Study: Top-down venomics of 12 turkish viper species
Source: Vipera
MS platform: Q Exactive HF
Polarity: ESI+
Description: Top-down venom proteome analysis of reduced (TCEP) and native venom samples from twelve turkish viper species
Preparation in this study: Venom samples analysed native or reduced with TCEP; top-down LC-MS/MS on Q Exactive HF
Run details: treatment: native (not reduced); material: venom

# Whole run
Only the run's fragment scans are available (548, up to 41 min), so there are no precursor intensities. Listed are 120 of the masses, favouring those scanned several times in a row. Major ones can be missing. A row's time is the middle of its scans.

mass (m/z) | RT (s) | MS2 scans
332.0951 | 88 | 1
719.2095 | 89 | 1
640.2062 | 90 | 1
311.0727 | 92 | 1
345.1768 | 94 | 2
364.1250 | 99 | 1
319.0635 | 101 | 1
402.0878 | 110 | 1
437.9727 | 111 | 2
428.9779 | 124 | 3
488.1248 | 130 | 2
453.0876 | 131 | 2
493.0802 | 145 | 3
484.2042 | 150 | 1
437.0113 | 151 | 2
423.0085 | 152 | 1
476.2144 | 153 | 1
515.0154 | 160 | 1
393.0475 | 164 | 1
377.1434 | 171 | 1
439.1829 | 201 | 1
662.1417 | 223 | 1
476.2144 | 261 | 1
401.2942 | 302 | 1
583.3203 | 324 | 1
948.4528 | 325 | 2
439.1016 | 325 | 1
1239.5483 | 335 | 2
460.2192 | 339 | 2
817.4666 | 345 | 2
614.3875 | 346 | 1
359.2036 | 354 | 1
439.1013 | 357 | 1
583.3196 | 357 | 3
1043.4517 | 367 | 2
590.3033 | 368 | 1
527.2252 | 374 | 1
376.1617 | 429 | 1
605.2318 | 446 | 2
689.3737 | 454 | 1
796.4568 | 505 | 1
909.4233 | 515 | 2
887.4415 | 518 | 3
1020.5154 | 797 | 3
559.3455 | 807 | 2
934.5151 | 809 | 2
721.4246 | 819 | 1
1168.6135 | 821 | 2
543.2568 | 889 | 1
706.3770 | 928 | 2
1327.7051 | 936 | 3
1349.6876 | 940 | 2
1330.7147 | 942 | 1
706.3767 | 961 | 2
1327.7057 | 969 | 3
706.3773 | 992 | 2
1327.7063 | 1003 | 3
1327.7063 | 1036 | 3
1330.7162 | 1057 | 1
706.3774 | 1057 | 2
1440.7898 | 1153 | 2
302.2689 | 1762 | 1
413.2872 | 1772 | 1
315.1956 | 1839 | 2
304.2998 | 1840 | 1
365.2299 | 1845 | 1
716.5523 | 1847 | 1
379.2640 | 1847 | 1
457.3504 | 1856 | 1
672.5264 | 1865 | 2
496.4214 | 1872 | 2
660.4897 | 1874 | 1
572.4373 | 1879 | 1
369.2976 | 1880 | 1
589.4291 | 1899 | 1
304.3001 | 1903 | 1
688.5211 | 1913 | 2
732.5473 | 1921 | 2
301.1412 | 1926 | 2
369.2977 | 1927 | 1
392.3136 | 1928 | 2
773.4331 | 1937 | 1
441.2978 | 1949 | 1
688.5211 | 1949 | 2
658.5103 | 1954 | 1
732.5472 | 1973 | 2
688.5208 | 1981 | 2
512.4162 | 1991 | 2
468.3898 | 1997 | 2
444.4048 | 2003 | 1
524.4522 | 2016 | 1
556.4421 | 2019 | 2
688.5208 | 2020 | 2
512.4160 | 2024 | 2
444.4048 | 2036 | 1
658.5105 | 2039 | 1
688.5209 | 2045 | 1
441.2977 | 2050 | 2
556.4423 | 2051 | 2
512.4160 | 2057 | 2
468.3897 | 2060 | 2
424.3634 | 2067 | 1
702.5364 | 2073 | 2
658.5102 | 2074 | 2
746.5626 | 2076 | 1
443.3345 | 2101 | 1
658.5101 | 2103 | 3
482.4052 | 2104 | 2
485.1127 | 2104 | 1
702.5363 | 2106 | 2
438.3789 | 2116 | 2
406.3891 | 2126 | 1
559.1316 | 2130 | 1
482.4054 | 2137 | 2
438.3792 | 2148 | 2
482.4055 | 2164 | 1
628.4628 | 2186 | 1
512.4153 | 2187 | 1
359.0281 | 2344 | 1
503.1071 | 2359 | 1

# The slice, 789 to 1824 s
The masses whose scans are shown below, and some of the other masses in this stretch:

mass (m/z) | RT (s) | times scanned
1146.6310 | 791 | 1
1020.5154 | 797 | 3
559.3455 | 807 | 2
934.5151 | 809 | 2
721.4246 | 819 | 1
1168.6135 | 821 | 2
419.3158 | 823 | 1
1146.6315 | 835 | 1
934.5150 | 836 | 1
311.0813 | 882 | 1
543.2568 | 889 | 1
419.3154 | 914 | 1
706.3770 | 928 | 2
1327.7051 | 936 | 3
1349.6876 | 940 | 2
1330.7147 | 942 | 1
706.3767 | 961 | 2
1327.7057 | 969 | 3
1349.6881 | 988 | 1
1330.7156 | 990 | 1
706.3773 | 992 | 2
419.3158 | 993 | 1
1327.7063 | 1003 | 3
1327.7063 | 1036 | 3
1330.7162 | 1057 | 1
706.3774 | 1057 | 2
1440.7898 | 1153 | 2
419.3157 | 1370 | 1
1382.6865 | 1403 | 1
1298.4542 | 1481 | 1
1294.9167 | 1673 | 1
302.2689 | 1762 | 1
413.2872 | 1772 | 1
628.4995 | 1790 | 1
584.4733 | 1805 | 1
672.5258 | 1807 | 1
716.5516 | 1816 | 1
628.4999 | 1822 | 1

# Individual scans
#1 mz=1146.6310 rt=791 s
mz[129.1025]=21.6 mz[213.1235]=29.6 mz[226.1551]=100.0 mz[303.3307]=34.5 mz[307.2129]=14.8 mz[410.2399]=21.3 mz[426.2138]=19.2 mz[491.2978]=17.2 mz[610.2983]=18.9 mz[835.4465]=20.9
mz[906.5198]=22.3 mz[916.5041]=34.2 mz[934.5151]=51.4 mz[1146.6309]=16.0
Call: C56H84N13O13+; most likely C56H83N13O13 as [M+H]+. No structure assigned. Estimated probability 0.82.
Peak formulas, by exact mass:
m/z 1146.6309 precursor
m/z 226.1551 C11H20N3O2+
m/z 213.1235 C10H17N2O3+
m/z 129.1025 C6H13N2O+

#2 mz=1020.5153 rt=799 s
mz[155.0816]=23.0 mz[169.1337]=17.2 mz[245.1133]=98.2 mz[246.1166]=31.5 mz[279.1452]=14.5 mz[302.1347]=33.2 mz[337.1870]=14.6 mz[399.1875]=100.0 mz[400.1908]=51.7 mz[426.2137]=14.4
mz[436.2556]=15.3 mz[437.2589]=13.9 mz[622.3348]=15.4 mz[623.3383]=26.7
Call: No confident match or formula.

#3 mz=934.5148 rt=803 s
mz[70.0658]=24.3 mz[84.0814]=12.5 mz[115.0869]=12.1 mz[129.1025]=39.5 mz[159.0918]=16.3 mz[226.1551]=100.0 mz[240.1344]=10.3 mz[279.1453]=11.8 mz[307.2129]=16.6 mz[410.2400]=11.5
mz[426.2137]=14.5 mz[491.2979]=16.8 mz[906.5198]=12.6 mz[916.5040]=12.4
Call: Ion formula probably C45H66N13O9+. What was isolated is the M+2 isotope of that ion. Estimated probability 0.61.

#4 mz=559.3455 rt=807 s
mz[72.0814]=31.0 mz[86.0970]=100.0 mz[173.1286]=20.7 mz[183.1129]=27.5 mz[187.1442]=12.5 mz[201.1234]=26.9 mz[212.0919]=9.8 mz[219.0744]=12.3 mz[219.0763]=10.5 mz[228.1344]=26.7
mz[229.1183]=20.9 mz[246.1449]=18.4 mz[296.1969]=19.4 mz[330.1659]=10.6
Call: C25H47N6O8+; most likely C25H46N6O8 as [M+H]+. No structure assigned. Estimated probability 0.79.
Peak formulas, by exact mass:
m/z 246.1449 C10H20N3O4+
m/z 229.1183 C10H17N2O4+
m/z 228.1344 C10H18N3O3+
m/z 219.0763 C11H11N2O3+
m/z 212.0919 C10H14NO4+
m/z 201.1234 C9H17N2O3+
m/z 187.1442 C9H19N2O2+
m/z 183.1129 C9H15N2O2+
m/z 173.1286 C8H17N2O2+
m/z 86.0970 C5H12N+
m/z 72.0814 C4H10N+

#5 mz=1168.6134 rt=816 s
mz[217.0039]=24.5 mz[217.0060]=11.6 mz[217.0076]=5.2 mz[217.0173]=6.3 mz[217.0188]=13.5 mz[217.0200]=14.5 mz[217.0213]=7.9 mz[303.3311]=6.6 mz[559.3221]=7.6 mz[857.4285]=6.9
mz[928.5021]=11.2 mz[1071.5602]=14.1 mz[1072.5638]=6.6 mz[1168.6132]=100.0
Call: C56H83N13NaO13+; most likely C56H83N13O13 as [M+Na]+. No structure assigned. This ion alone may not settle the call. Estimated probability 0.76.
Peak formulas, by exact mass:
m/z 1168.6132 precursor
m/z 1071.5602 C51H76N12NaO12+ (loss of C5H7NO)
m/z 217.0213 C5H5N4O6+

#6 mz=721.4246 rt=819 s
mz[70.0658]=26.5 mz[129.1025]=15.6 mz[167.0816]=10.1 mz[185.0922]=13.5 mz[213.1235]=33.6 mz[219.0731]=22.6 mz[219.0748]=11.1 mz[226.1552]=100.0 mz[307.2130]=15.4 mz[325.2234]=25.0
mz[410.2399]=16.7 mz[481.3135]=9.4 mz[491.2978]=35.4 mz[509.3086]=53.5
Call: C34H57N8O9+; most likely C34H56N8O9 as [M+H]+. No structure assigned. Estimated probability 0.98. Likely class: Polypeptides.
Candidates for C34H56N8O9 [M+H]+, with the chance of each:
CC(C)C(NC(=O)C(CCCCN)NC(=O)C1CCCN1C(=O)C(CO)NC(=O)C1CCCN1)C(=O)N1CCCC1C(=O)N1CCCC1C(=O)O (in silico), p=12%
not listed, p=88%
Peak formulas, by exact mass:
m/z 509.3086 C24H41N6O6+
m/z 226.1552 C11H20N3O2+
m/z 219.0731 C6H11N4O5+
m/z 213.1235 C10H17N2O3+
m/z 185.0922 C8H13N2O3+
m/z 167.0816 C8H11N2O2+
m/z 129.1025 C6H13N2O+
m/z 70.0658 C4H8N+

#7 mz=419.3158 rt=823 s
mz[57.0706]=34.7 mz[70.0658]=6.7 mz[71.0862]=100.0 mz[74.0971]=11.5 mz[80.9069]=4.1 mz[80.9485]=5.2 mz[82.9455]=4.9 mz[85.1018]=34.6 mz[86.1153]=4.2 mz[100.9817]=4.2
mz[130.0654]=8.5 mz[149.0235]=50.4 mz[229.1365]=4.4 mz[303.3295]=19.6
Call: Ion formula probably C26H43O4+. This spectrum alone may not be enough to confirm it. Estimated probability 0.74.
Peak formulas, by exact mass:
m/z 149.0235 C8H5O3+
m/z 85.1018 C6H13+
m/z 71.0862 C5H11+
m/z 57.0706 C4H9+

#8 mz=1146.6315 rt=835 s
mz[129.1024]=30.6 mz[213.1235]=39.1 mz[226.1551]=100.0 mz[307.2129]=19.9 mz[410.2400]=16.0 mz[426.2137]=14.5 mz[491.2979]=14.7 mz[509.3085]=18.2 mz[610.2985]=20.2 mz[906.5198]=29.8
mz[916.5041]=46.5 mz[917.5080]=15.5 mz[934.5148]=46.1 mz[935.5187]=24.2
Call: C56H84N13O13+; most likely C56H83N13O13 as [M+H]+. No structure assigned. Estimated probability 0.81.
Peak formulas, by exact mass:
m/z 226.1551 C11H20N3O2+
m/z 213.1235 C10H17N2O3+
m/z 129.1024 C6H13N2O+

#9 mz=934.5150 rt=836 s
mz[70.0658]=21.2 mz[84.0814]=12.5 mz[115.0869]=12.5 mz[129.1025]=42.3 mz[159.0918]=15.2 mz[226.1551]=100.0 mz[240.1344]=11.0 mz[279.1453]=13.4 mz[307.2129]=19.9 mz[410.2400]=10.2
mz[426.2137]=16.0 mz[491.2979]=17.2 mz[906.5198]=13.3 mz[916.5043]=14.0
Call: Ion formula probably C45H66N13O9+. What was isolated is the M+2 isotope of that ion. Estimated probability 0.52.

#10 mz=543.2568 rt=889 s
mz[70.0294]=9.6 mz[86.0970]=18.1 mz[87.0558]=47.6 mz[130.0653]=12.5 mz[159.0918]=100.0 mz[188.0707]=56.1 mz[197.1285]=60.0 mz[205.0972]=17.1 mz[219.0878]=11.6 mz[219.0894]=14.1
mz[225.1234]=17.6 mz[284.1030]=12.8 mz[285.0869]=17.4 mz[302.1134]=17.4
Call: C26H35N6O7+; most likely C26H34N6O7 as [M+H]+. No structure assigned. Estimated probability 0.75.
Peak formulas, by exact mass:
m/z 302.1134 C13H14N6O3+•
m/z 225.1234 C11H17N2O3+
m/z 219.0894 C12H13NO3+•
m/z 205.0972 C11H13N2O2+
m/z 197.1285 C10H17N2O2+
m/z 188.0707 C11H10NO2+
m/z 159.0918 C10H11N2+
m/z 130.0653 C9H8N+
m/z 87.0558 C3H7N2O+
m/z 86.0970 C5H12N+
m/z 70.0294 C3H4NO+

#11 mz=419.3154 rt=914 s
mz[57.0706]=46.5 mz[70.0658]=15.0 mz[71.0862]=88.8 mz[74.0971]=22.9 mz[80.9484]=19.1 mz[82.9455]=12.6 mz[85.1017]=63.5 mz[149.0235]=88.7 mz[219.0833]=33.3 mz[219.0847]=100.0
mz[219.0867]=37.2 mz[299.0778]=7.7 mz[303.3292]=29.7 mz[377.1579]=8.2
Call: Fragments with one fitting formula: 85.1017 C6H13+, 74.0971 C4H12N+, 71.0862 C5H11+, 70.0658 C4H8N+, 57.0706 C4H9+. Commonly read as 70.0658 (proline immonium), though other structures fit.

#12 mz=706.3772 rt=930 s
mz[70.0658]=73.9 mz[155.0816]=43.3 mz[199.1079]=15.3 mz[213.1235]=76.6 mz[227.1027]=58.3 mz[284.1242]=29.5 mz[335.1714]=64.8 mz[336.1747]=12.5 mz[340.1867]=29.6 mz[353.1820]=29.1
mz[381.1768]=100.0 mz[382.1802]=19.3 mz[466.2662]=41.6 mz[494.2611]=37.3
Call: C33H52N7O10+; most likely C33H51N7O10 as [M+H]+. No structure assigned. Estimated probability 0.96. Likely class: Polypeptides.
Peak formulas, by exact mass:
m/z 494.2611 C23H36N5O7+
m/z 284.1242 C12H18N3O5+
m/z 227.1027 C10H15N2O4+
m/z 213.1235 C10H17N2O3+
m/z 199.1079 C9H15N2O3+
m/z 155.0816 C7H11N2O2+
m/z 70.0658 C4H8N+

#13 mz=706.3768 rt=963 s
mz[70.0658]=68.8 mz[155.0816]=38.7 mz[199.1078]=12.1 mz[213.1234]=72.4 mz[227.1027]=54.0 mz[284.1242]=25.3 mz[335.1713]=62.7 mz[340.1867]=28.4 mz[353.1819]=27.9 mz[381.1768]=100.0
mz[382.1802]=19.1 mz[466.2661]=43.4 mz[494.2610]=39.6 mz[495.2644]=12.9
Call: C33H52N7O10+; most likely C33H51N7O10 as [M+H]+. No structure assigned. Estimated probability 0.96. Likely class: Polypeptides.
Peak formulas, by exact mass:
m/z 494.2610 C23H36N5O7+
m/z 284.1242 C12H18N3O5+
m/z 227.1027 C10H15N2O4+
m/z 213.1234 C10H17N2O3+
m/z 199.1078 C9H15N2O3+
m/z 155.0816 C7H11N2O2+
m/z 70.0658 C4H8N+

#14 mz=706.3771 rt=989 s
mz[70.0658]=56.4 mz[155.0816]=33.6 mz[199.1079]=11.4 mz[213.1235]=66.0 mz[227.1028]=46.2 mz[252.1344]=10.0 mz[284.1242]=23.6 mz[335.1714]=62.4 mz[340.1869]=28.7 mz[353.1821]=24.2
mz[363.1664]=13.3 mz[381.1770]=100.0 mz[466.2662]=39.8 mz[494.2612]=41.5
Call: C33H52N7O10+; most likely C33H51N7O10 as [M+H]+. No structure assigned. Estimated probability 0.96. Likely class: Polypeptides.
Peak formulas, by exact mass:
m/z 494.2612 C23H36N5O7+
m/z 284.1242 C12H18N3O5+
m/z 252.1344 C12H18N3O3+
m/z 227.1028 C10H15N2O4+
m/z 213.1235 C10H17N2O3+
m/z 199.1079 C9H15N2O3+
m/z 155.0816 C7H11N2O2+
m/z 70.0658 C4H8N+

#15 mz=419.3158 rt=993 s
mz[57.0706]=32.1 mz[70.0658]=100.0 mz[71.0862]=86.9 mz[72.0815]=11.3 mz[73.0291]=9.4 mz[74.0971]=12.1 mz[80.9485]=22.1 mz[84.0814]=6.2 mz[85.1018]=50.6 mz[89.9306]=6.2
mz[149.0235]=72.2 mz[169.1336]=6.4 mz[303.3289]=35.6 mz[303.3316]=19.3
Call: Fragments with one fitting formula: 85.1018 C6H13+, 84.0814 C5H10N+, 74.0971 C4H12N+, 73.0291 C3H5O2+, 72.0815 C4H10N+, 71.0862 C5H11+, 70.0658 C4H8N+, 57.0706 C4H9+. Commonly read as 70.0658 (proline immonium), though other structures fit.

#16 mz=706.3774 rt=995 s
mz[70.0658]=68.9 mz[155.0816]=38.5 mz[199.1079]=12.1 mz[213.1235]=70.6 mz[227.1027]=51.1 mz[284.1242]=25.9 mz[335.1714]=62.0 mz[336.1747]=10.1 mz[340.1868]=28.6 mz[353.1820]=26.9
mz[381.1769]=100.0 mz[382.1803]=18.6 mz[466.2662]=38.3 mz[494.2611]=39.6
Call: C33H52N7O10+; most likely C33H51N7O10 as [M+H]+. No structure assigned. Estimated probability 0.96. Likely class: Polypeptides.
Peak formulas, by exact mass:
m/z 494.2611 C23H36N5O7+
m/z 284.1242 C12H18N3O5+
m/z 227.1027 C10H15N2O4+
m/z 213.1235 C10H17N2O3+
m/z 199.1079 C9H15N2O3+
m/z 155.0816 C7H11N2O2+
m/z 70.0658 C4H8N+

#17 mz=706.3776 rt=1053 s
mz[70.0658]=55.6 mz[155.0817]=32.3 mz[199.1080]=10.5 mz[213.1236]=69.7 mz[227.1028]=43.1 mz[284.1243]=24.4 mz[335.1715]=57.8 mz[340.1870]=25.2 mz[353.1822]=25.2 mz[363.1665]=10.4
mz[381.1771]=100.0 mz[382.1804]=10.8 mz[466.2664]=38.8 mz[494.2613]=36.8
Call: C33H52N7O10+; most likely C33H51N7O10 as [M+H]+. No structure assigned. Estimated probability 0.96. Likely class: Polypeptides.
Peak formulas, by exact mass:
m/z 494.2613 C23H36N5O7+
m/z 340.1870 C16H26N3O5+
m/z 284.1243 C12H18N3O5+
m/z 227.1028 C10H15N2O4+
m/z 213.1236 C10H17N2O3+
m/z 199.1080 C9H15N2O3+
m/z 155.0817 C7H11N2O2+
m/z 70.0658 C4H8N+

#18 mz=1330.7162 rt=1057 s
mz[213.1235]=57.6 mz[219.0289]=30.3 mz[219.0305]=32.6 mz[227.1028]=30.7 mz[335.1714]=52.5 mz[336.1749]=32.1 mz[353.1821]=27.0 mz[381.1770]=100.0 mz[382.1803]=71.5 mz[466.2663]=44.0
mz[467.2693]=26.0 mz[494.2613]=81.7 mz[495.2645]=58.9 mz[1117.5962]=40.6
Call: Unassigned.

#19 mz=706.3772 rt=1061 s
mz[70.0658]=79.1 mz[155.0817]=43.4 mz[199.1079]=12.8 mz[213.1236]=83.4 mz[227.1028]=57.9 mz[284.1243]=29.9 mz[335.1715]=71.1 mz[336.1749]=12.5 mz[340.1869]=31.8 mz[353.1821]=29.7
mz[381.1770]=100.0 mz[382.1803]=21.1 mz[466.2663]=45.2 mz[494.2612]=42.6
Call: C33H52N7O10+; most likely C33H51N7O10 as [M+H]+. No structure assigned. Estimated probability 0.96. Likely class: Polypeptides.
Peak formulas, by exact mass:
m/z 494.2612 C23H36N5O7+
m/z 284.1243 C12H18N3O5+
m/z 227.1028 C10H15N2O4+
m/z 213.1236 C10H17N2O3+
m/z 199.1079 C9H15N2O3+
m/z 155.0817 C7H11N2O2+
m/z 70.0658 C4H8N+

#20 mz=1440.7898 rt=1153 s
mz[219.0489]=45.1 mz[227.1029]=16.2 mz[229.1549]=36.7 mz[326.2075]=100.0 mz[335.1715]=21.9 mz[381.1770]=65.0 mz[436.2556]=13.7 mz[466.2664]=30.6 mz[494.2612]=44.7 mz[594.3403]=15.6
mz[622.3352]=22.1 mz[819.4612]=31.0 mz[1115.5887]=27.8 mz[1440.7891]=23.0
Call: No annotation.

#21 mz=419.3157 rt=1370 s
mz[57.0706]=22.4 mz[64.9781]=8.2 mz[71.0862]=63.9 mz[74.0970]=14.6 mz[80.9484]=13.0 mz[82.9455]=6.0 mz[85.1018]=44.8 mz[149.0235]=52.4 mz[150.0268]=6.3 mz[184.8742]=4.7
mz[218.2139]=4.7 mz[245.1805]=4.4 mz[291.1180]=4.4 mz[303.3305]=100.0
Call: C26H43O4+; most likely C26H42O4 as [M+H]+. No structure assigned. Estimated probability 0.97. Likely class: Benzene and substituted derivatives.
Candidates for C26H42O4 [M+H]+, with the chance of each:
Diisononyl phthalate, CC(C)CCCCCCOC(=O)c1ccccc1C(=O)OCCCCCCC(C)C, p=25%
Maxacalcitol, C=C1C(=CC=C2CCCC3(C)C2CCC3C(C)OCCC(C)(C)O)CC(O)CC1O, p=18%
Bis(3,5,5-trimethylhexyl) phthalate, CC(CCOC(=O)c1ccccc1C(=O)OCCC(C)CC(C)(C)C)CC(C)(C)C, p=7%
CC(C)CCCCCCCOC(=O)c1ccccc1C(=O)OCCCCCC(C)C, p=5%
bis(3,3,5-trimethylhexyl) benzene-1,2-dicarboxylate, CC(C)CC(C)(C)CCOC(=O)c1ccccc1C(=O)OCCC(C)(C)CC(C)C, p=3%
not listed, p=42%
Peak formulas, by exact mass:
m/z 149.0235 C8H5O3+
m/z 85.1018 C6H13+
m/z 71.0862 C5H11+
m/z 57.0706 C4H9+

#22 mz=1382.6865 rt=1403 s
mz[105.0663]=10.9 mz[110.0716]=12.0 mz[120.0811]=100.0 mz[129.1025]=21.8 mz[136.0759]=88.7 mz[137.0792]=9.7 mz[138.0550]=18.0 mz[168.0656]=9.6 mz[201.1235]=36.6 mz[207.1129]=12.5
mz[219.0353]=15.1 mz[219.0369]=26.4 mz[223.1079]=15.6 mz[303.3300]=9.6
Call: Fragments with one fitting formula: 138.0550 C7H8NO2+, 136.0759 C8H10NO+, 129.1025 C6H13N2O+, 120.0811 C8H10N+, 110.0716 C5H8N3+, 105.0663 C3H9N2O2+. Commonly read as 136.0759 (tyrosine immonium), 120.0811 (phenylalanine immonium), though other structures fit.

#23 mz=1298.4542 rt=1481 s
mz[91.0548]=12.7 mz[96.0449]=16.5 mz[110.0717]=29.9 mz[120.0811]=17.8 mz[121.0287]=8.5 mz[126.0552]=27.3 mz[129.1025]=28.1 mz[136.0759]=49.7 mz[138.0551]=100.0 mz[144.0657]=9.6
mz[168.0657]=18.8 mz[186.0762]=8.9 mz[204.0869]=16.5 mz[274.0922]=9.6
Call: Fragments with one fitting formula: 144.0657 C6H10NO3+, 138.0551 C7H8NO2+, 136.0759 C8H10NO+, 129.1025 C6H13N2O+, 126.0552 C6H8NO2+, 120.0811 C8H10N+, 110.0717 C5H8N3+, 96.0449 C5H6NO+, 91.0548 C7H7+. Commonly read as 136.0759 (tyrosine immonium), 120.0811 (phenylalanine immonium), 110.0717 (histidine immonium), though other structures fit.

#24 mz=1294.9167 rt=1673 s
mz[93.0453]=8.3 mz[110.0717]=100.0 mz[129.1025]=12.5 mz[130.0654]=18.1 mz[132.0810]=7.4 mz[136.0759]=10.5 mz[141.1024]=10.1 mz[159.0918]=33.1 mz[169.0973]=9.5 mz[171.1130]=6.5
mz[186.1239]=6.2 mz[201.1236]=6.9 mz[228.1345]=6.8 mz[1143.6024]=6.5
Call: Fragments with one fitting formula: 159.0918 C10H11N2+, 141.1024 C7H13N2O+, 136.0759 C8H10NO+, 132.0810 C9H10N+, 130.0654 C9H8N+, 129.1025 C6H13N2O+, 110.0717 C5H8N3+, 93.0453 C5H5N2+. Commonly read as 159.0918 (tryptophan immonium), 130.0654 (indole methylene), 110.0717 (histidine immonium), though other structures fit.

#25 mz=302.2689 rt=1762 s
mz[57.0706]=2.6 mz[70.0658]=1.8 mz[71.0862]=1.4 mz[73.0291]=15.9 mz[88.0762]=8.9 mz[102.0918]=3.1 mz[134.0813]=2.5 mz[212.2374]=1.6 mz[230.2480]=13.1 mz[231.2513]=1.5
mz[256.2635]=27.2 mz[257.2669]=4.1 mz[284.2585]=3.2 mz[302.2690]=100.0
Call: C17H36NO3+; most likely C17H35NO3 as [M+H]+. No structure assigned. Estimated probability 0.75.
Peak formulas, by exact mass:
m/z 302.2690 precursor
m/z 284.2585 C17H34NO2+ (loss of H2O)
m/z 256.2635 C16H34NO+ (loss of CH2O2)
m/z 230.2480 C14H32NO+ (loss of C3H4O2)
m/z 212.2374 C14H30N+ (loss of C3H6O3)
m/z 134.0813 C5H12NO3+
m/z 102.0918 C5H12NO+
m/z 88.0762 C4H10NO+
m/z 73.0291 C3H5O2+
m/z 71.0862 C5H11+
m/z 70.0658 C4H8N+
m/z 57.0706 C4H9+

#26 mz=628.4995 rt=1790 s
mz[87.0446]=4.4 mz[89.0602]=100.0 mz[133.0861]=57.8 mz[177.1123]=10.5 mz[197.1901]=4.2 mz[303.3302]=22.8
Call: [M+NH4]+ of C32H66O10; a weak lead is CCCCCCCCCCCCCCOCCOCCOCCOCCOCCOCCOCCOCCOCCO or something close to it. Estimated probability 0.64. Likely class: Organooxygen compounds.
Peak formulas, by exact mass:
m/z 197.1901 C13H25O+
m/z 177.1123 C8H17O4+
m/z 133.0861 C6H13O3+
m/z 89.0602 C4H9O2+
m/z 87.0446 C4H7O2+

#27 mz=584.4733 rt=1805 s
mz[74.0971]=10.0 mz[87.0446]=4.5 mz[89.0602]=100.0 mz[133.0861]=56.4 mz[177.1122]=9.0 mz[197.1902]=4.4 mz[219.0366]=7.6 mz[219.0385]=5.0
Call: [M+NH4]+ of C30H62O9; a weak lead is CCCCCCCCCCCCCCOCCOCCOCCOCCOCCOCCOCCOCCO or something close to it. Estimated probability 0.58. Likely class: Organooxygen compounds.
Peak formulas, by exact mass:
m/z 197.1902 C13H25O+
m/z 177.1122 C8H17O4+
m/z 133.0861 C6H13O3+
m/z 89.0602 C4H9O2+
m/z 87.0446 C4H7O2+

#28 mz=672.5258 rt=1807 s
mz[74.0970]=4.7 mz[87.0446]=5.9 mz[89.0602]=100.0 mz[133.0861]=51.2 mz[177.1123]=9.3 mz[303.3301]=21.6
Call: C34H74NO11+; most likely C34H70O11 as [M+NH4]+. No structure assigned. Estimated probability 0.89. Likely class: Organooxygen compounds.
Candidates for C34H70O11 [M+NH4]+, with the chance of each:
CCCCCCCCCCCCCCOCCOCCOCCOCCOCCOCCOCCOCCOCCOCCO, p=28%
CCCCCCCCCCCCC(C)OCCOCCOCCOCCOCCOCCOCCOCCOCCOCCO (in silico), p=5%
not listed, p=67%
Peak formulas, by exact mass:
m/z 177.1123 C8H17O4+
m/z 133.0861 C6H13O3+
m/z 89.0602 C4H9O2+
m/z 87.0446 C4H7O2+

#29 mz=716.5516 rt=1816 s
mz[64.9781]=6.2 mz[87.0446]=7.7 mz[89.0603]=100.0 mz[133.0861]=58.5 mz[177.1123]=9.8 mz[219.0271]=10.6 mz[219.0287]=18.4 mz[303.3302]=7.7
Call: [M+NH4]+ of C36H74O12; a weak lead is CCCCCCCCCCCCCCOCCOCCOCCOCCOCCOCCOCCOCCOCCOCCOCCO or something close to it. Estimated probability 0.58. Likely class: Organooxygen compounds.
Peak formulas, by exact mass:
m/z 177.1123 C8H17O4+
m/z 133.0861 C6H13O3+
m/z 89.0603 C4H9O2+
m/z 87.0446 C4H7O2+

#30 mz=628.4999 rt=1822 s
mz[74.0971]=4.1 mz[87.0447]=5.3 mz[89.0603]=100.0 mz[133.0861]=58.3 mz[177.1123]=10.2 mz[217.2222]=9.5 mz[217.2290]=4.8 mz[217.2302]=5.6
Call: [M+NH4]+ of C32H66O10; a weak lead is CCCCCCCCCCCCCCOCCOCCOCCOCCOCCOCCOCCOCCOCCO or something close to it. Estimated probability 0.63. Likely class: Organooxygen compounds.
Peak formulas, by exact mass:
m/z 177.1123 C8H17O4+
m/z 133.0861 C6H13O3+
m/z 89.0603 C4H9O2+
m/z 87.0447 C4H7O2+

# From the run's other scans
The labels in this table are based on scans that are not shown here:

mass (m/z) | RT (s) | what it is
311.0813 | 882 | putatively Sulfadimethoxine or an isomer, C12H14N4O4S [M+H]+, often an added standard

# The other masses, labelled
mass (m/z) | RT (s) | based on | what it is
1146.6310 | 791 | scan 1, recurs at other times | probably C56H83N13O13 [M+H]+ (perhaps background, or a peak's tail)
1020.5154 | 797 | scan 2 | unlabelled
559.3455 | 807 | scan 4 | probably C25H46N6O8 [M+H]+
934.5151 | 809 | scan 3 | perhaps an isotope peak of C45H66N13O9+
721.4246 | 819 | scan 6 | probably C34H56N8O9 [M+H]+
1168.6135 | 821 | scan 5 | probably C56H83N13O13 [M+Na]+
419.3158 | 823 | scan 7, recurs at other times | tentatively C26H43O4+ (perhaps background, or a peak's tail)
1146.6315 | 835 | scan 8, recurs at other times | probably C56H83N13O13 [M+H]+ (perhaps background, or a peak's tail)
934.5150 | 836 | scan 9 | perhaps an isotope peak of C45H66N13O9+
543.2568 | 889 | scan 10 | probably C26H34N6O7 [M+H]+
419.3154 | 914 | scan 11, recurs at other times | unlabelled (perhaps background, or a peak's tail)
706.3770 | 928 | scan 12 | probably C33H51N7O10 [M+H]+
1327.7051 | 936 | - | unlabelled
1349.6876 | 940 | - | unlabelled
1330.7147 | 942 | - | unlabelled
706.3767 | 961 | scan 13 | probably C33H51N7O10 [M+H]+
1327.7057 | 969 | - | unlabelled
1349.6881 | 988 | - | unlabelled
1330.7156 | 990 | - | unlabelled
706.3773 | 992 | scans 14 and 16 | probably C33H51N7O10 [M+H]+
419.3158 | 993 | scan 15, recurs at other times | unlabelled (perhaps background, or a peak's tail)
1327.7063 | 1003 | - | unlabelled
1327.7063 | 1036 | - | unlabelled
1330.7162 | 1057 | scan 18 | unlabelled
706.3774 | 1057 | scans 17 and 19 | probably C33H51N7O10 [M+H]+
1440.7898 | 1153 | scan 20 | unlabelled
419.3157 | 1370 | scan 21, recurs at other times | probably C26H42O4 [M+H]+ (perhaps background, or a peak's tail)
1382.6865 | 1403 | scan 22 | unlabelled
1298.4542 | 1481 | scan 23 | unlabelled
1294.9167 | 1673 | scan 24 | unlabelled
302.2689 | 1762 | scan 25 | probably C17H35NO3 [M+H]+
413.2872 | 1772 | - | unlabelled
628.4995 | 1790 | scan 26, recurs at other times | tentatively CCCCCCCCCCCCCCOCCOCCOCCOCCOCCOCCOCCOCCOCCO or an isomer, C32H66O10 [M+NH4]+, usually a lab contaminant (perhaps background, or a peak's tail)
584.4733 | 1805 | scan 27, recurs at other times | tentatively CCCCCCCCCCCCCCOCCOCCOCCOCCOCCOCCOCCOCCO or an isomer, C30H62O9 [M+NH4]+, usually a lab contaminant (perhaps background, or a peak's tail)
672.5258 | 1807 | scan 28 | probably C34H70O11 [M+NH4]+
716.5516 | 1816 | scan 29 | tentatively CCCCCCCCCCCCCCOCCOCCOCCOCCOCCOCCOCCOCCOCCOCCOCCO or an isomer, C36H74O12 [M+NH4]+, usually a lab contaminant
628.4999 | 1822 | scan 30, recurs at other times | tentatively CCCCCCCCCCCCCCOCCOCCOCCOCCOCCOCCOCCOCCOCCO or an isomer, C32H66O10 [M+NH4]+, usually a lab contaminant (perhaps background, or a peak's tail)